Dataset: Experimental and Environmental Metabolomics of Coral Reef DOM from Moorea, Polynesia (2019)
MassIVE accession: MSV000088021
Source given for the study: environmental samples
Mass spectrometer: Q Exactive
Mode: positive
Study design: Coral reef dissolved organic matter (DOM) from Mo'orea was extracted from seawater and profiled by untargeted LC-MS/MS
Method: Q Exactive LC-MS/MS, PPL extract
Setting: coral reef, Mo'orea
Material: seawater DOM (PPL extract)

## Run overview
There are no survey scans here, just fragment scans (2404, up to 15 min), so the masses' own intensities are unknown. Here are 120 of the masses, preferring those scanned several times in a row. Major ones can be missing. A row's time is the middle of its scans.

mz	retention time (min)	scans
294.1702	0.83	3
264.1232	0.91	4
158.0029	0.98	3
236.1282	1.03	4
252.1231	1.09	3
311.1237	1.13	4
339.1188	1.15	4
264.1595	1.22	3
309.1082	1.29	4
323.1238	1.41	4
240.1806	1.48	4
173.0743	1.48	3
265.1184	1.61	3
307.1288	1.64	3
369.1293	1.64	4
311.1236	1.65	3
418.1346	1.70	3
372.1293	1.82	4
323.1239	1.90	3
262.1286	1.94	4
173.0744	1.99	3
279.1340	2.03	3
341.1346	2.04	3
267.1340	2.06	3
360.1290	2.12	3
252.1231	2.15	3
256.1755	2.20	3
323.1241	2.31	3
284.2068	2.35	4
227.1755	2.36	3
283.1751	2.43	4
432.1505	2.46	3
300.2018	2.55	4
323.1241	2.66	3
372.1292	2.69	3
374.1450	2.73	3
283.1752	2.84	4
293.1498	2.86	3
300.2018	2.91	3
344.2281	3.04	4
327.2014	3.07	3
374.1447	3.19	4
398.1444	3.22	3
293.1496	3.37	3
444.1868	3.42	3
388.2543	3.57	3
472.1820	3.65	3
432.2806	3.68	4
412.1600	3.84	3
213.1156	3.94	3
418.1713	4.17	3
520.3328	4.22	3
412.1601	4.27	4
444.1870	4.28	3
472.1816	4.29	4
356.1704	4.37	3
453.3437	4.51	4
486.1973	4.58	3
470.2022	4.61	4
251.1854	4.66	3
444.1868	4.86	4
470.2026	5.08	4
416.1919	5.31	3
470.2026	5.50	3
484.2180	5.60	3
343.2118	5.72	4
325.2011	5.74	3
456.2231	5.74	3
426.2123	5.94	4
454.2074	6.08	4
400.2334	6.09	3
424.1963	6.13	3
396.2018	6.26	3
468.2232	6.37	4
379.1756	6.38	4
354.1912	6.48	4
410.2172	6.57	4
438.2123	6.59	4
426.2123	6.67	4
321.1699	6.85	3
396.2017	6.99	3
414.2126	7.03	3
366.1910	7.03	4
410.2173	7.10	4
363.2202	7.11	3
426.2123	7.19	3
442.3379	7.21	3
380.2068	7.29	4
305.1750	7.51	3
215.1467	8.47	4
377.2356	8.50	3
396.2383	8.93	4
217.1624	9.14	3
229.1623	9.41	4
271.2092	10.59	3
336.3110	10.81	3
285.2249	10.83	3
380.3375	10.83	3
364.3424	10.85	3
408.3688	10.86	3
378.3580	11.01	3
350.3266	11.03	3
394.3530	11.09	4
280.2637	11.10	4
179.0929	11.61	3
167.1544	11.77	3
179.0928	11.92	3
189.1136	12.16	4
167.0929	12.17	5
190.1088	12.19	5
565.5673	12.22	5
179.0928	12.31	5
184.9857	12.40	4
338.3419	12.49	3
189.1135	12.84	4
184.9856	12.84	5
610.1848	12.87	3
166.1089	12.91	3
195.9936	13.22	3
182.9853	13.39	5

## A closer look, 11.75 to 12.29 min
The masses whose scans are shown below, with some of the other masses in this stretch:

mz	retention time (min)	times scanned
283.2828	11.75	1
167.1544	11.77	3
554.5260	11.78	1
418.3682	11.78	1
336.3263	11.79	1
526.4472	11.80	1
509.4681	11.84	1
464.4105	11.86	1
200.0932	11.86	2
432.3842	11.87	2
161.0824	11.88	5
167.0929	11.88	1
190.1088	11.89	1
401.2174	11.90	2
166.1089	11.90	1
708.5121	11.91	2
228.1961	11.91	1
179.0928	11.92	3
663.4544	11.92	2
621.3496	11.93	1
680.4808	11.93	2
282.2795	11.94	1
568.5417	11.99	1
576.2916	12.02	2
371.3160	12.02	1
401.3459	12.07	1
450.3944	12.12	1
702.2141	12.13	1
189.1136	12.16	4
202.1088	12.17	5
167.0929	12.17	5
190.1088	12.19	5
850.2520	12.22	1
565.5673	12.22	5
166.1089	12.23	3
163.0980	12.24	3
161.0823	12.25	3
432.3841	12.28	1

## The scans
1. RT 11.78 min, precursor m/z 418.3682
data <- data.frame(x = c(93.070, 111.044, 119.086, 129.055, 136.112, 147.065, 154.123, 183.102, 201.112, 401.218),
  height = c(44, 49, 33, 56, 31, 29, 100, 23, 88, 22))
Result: Composition C27H48NO2+; not identified further. Another ion of the same compound would help confirm this. Estimated probability 0.94.
Assigned peaks:
- 154.123 = C9H16NO+
- 136.112 = C9H14N+
- 119.086 = C9H11+
- 111.044 = C6H7O2+
- 93.070 = C7H9+

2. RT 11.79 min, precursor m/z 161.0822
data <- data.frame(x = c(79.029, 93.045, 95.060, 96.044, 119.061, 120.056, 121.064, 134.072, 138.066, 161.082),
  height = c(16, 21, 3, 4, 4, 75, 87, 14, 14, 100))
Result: Composition C8H9N4+; not identified further. Estimated probability 1.00.
Assigned peaks:
- 161.082 = precursor
- 134.072 = C7H8N3+ (HCN lost)
- 121.064 = C6H7N3+•
- 120.056 = C6H6N3+ (C2H3N lost)
- 119.061 = C7H7N2+ (CH2N2 lost)
- 93.045 = C5H5N2+ (C3H4N2 lost)
- 79.029 = C4H3N2+ (C4H6N2 lost)

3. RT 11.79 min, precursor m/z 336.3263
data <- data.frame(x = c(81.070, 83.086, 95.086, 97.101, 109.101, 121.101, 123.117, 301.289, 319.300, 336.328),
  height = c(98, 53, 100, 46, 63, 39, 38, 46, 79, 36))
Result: C22H42NO+; most likely C22H41NO as [M+H]+. No structure assigned. Estimated probability 0.95.
Assigned peaks:
- 336.328 = precursor
- 319.300 = C22H39O+ (NH3 lost)
- 301.289 = C22H37+ (H2O + NH3 lost)
- 123.117 = C9H15+
- 121.101 = C9H13+
- 109.101 = C8H13+
- 97.101 = C7H13+
- 95.086 = C7H11+
- 83.086 = C6H11+
- 81.070 = C6H9+

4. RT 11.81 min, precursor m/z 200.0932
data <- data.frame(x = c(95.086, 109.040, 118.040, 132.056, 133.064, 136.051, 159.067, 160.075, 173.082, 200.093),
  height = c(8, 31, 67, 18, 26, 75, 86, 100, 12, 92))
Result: Composition C10H10N5+; not identified further. Estimated probability 0.93.
Assigned peaks:
- 200.093 = precursor
- 173.082 = C9H9N4+ (HCN lost)
- 160.075 = C8H8N4+•
- 159.067 = C8H7N4+ (C2H3N lost)
- 133.064 = C7H7N3+•
- 132.056 = C7H6N3+ (C3H4N2 lost)
- 118.040 = C6H4N3+ (C4H6N2 lost)

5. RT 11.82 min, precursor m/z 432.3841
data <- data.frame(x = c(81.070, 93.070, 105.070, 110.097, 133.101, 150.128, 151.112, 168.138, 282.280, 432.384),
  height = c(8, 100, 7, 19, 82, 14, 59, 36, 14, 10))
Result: C28H50NO2+; most likely C28H49NO2 as [M+H]+. No structure assigned. Estimated probability 0.77.
Assigned peaks:
- 432.384 = precursor
- 282.280 = C18H36NO+
- 168.138 = C10H18NO+
- 151.112 = C10H15O+
- 150.128 = C10H16N+
- 133.101 = C10H13+
- 110.097 = C7H12N+
- 105.070 = C8H9+
- 93.070 = C7H9+
- 81.070 = C6H9+

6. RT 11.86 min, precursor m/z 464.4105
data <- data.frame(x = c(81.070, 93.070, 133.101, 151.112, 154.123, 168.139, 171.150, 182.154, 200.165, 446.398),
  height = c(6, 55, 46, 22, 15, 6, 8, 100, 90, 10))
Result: Composition C29H54NO3+; not identified further. Estimated probability 0.91.
Assigned peaks:
- 446.398 = C29H52NO2+ (H2O lost)
- 200.165 = C11H22NO2+
- 182.154 = C11H20NO+
- 168.139 = C10H18NO+
- 154.123 = C9H16NO+
- 151.112 = C10H15O+
- 133.101 = C10H13+
- 93.070 = C7H9+
- 81.070 = C6H9+

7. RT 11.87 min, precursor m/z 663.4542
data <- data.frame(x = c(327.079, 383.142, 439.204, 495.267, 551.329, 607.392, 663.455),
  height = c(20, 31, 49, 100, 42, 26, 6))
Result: [M+H]+, C42H63O4P, CC(C)(C)c1ccc(OP(=O)(Oc2ccc(C(C)(C)C)cc2C(C)(C)C)Oc2ccc(C(C)(C)C)cc2C(C)(C)C)c(C(C)(C)C)c1, Tris(2,4-di-tert-butylphenyl)phosphate [level 2]. (Organic phosphoric acids and derivatives).
Assigned peaks:
- 663.455 = precursor
- 607.392 = C38H56O4P+ (C4H8 lost)
- 551.329 = C34H48O4P+
- 495.267 = C30H40O4P+
- 439.204 = C26H32O4P+
- 383.142 = C22H24O4P+

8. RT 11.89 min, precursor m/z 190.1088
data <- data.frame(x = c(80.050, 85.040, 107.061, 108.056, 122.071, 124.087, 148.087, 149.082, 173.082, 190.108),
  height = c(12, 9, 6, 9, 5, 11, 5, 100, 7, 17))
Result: Composition C9H12N5+; not identified further. Estimated probability 0.99.
Assigned peaks:
- 190.108 = precursor
- 173.082 = C9H9N4+ (NH3 lost)
- 149.082 = C7H9N4+ (C2H3N lost)
- 148.087 = C8H10N3+ (CH2N2 lost)
- 124.087 = C6H10N3+ (C3H2N2 lost)
- 122.071 = C6H8N3+ (C3H4N2 lost)
- 108.056 = C5H6N3+ (C4H6N2 lost)
- 107.061 = C6H7N2+ (C3H5N3 lost)
- 80.050 = C5H6N+

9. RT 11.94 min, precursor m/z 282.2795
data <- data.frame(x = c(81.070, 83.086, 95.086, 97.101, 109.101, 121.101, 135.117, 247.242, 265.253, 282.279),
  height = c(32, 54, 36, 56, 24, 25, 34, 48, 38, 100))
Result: Lipid FA 18:1 amide (C18H35NO, [M+H]+), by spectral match. (fatty acid amide).
Assigned peaks:
- 282.279 = precursor
- 265.253 = C18H33O+ (NH3 lost)
- 247.242 = C18H31+ (H2O + NH3 lost)
- 135.117 = C10H15+
- 121.101 = C9H13+
- 109.101 = C8H13+
- 97.101 = C7H13+
- 95.086 = C7H11+
- 83.086 = C6H11+
- 81.070 = C6H9+

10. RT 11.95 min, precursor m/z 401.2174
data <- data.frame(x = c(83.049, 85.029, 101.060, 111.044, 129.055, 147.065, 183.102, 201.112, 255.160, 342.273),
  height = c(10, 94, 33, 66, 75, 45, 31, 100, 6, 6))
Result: Composition C20H33O8+; not identified further. Estimated probability 1.00. Class: Carboxylic acids and derivatives.
Assigned peaks:
- 255.160 = C14H23O4+
- 201.112 = C10H17O4+
- 183.102 = C10H15O3+
- 147.065 = C6H11O4+
- 129.055 = C6H9O3+
- 111.044 = C6H7O2+
- 101.060 = C5H9O2+
- 85.029 = C4H5O2+
- 83.049 = C5H7O+

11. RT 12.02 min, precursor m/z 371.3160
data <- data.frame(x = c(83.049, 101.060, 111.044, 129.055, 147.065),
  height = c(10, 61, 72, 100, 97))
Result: Neutral formula C22H42O4 ([M+H]+); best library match Di(2-ethylhexyl) adipate, SMILES CCCCC(CC)COC(=O)CCCCC(=O)OCC(CC)CCCC. (Lipids and lipid-like molecules / Fatty Acyls).
Assigned peaks:
- 147.065 = C6H11O4+
- 129.055 = C6H9O3+
- 111.044 = C6H7O2+
- 101.060 = C5H9O2+
- 83.049 = C5H7O+

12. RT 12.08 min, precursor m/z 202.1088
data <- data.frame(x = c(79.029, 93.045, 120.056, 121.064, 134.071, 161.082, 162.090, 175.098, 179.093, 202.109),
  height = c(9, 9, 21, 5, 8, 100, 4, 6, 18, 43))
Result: Composition C10H12N5+; not identified further. Estimated probability 0.99.
Assigned peaks:
- 202.109 = precursor
- 175.098 = C9H11N4+ (HCN lost)
- 161.082 = C8H9N4+ (C2H3N lost)
- 134.071 = C7H8N3+ (C3H4N2 lost)
- 120.056 = C6H6N3+ (C4H6N2 lost)
- 93.045 = C5H5N2+
- 79.029 = C4H3N2+

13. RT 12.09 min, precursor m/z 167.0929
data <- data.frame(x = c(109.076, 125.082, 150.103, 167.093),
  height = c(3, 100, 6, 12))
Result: C7H11N4O+; most likely C7H10N4O as [M+H]+. No structure assigned. Estimated probability 0.95. Class: Organonitrogen compounds.
Assigned peaks:
- 167.093 = precursor
- 125.082 = C5H9N4+ (C2H2O lost)
Ranked candidates for C7H10N4O [M+H]+:
- CC(=O)Nc1nc(C)nc(C)n1 (in silico): 0.06
- CC(=O)Nc1nnc(C)c(C)n1 (in silico): 0.05
- N-[6-(methylamino)pyrimidin-4-yl]acetamide, CNc1cc(NC(C)=O)ncn1: 0.04
- something else: 0.85

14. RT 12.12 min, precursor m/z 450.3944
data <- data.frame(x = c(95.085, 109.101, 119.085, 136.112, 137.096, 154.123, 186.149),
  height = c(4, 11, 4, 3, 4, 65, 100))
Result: Composition C28H52NO3+; not identified further. Estimated probability 1.00. Class: Fatty Acyls.
Assigned peaks:
- 186.149 = C10H20NO2+
- 154.123 = C9H16NO+
- 137.096 = C9H13O+
- 109.101 = C8H13+

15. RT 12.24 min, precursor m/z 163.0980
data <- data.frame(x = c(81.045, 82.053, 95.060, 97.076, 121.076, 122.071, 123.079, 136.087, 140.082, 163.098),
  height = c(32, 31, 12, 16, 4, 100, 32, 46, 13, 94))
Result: Composition C8H11N4+; not identified further. Estimated probability 1.00.
Assigned peaks:
- 163.098 = precursor
- 136.087 = C7H10N3+ (HCN lost)
- 123.079 = C6H9N3+•
- 122.071 = C6H8N3+ (C2H3N lost)
- 97.076 = C5H9N2+ (C3H2N2 lost)
- 95.060 = C5H7N2+ (C3H4N2 lost)
- 81.045 = C4H5N2+ (C4H6N2 lost)

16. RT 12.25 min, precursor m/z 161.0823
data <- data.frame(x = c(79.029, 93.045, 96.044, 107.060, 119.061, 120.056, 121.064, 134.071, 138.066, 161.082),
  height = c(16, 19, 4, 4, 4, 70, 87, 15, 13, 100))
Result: Composition C8H9N4+; not identified further. Estimated probability 1.00.
Assigned peaks:
- 161.082 = precursor
- 134.071 = C7H8N3+ (HCN lost)
- 121.064 = C6H7N3+•
- 120.056 = C6H6N3+ (C2H3N lost)
- 119.061 = C7H7N2+ (CH2N2 lost)
- 107.060 = C6H7N2+ (C2H2N2 lost)
- 93.045 = C5H5N2+ (C3H4N2 lost)
- 79.029 = C4H3N2+ (C4H6N2 lost)

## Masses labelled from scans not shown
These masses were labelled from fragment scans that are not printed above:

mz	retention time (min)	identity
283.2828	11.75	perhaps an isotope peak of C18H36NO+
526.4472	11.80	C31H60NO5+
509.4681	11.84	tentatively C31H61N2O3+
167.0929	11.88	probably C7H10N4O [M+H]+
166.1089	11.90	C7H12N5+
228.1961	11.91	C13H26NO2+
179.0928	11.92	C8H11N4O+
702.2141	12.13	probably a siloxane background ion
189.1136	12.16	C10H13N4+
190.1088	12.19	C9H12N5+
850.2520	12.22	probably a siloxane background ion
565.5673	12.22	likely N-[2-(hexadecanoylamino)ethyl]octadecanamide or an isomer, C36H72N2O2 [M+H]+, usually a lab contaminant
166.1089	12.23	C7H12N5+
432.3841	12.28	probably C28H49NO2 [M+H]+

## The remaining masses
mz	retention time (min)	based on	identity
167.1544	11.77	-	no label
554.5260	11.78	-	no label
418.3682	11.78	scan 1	probably C27H48NO2+
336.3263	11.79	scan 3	probably C22H41NO [M+H]+
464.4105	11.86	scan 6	C29H54NO3+
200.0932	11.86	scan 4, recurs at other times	C10H10N5+ (perhaps background, or a peak's tail)
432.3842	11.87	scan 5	probably C28H49NO2 [M+H]+
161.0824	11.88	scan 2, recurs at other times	C8H9N4+ (perhaps background, or a peak's tail)
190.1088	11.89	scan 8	C9H12N5+
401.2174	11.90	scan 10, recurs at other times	C20H33O8+ (perhaps background, or a peak's tail)
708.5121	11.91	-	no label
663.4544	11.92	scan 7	putatively Tris(2,4-di-tert-butylphenyl)phosphate, C42H63O4P [M+H]+, usually a lab contaminant
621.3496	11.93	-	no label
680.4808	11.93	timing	probably [M+NH4]+ of the molecule that gives 663.4544 (putatively Tris(2,4-di-tert-butylphenyl)phosphate), usually a lab contaminant
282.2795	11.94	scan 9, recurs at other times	putatively FA 18:1 amide, C18H35NO [M+H]+, usually a lab contaminant (perhaps background, or a peak's tail)
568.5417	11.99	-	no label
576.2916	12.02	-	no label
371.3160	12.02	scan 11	putatively Di(2-ethylhexyl) adipate, C22H42O4 [M+H]+, usually a lab contaminant
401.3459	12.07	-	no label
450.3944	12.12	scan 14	C28H52NO3+
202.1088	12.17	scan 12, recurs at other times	C10H12N5+ (perhaps background, or a peak's tail)
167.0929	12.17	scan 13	probably C7H10N4O [M+H]+
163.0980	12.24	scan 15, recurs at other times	C8H11N4+ (perhaps background, or a peak's tail)
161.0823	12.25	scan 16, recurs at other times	C8H9N4+ (perhaps background, or a peak's tail)

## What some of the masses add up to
- At 11.92 min, 2 masses probably come from one molecule, putatively Tris(2,4-di-tert-butylphenyl)phosphate (C42H63O4P), usually a lab contaminant: 663.4544 [M+H]+ and 680.4808 [M+NH4]+.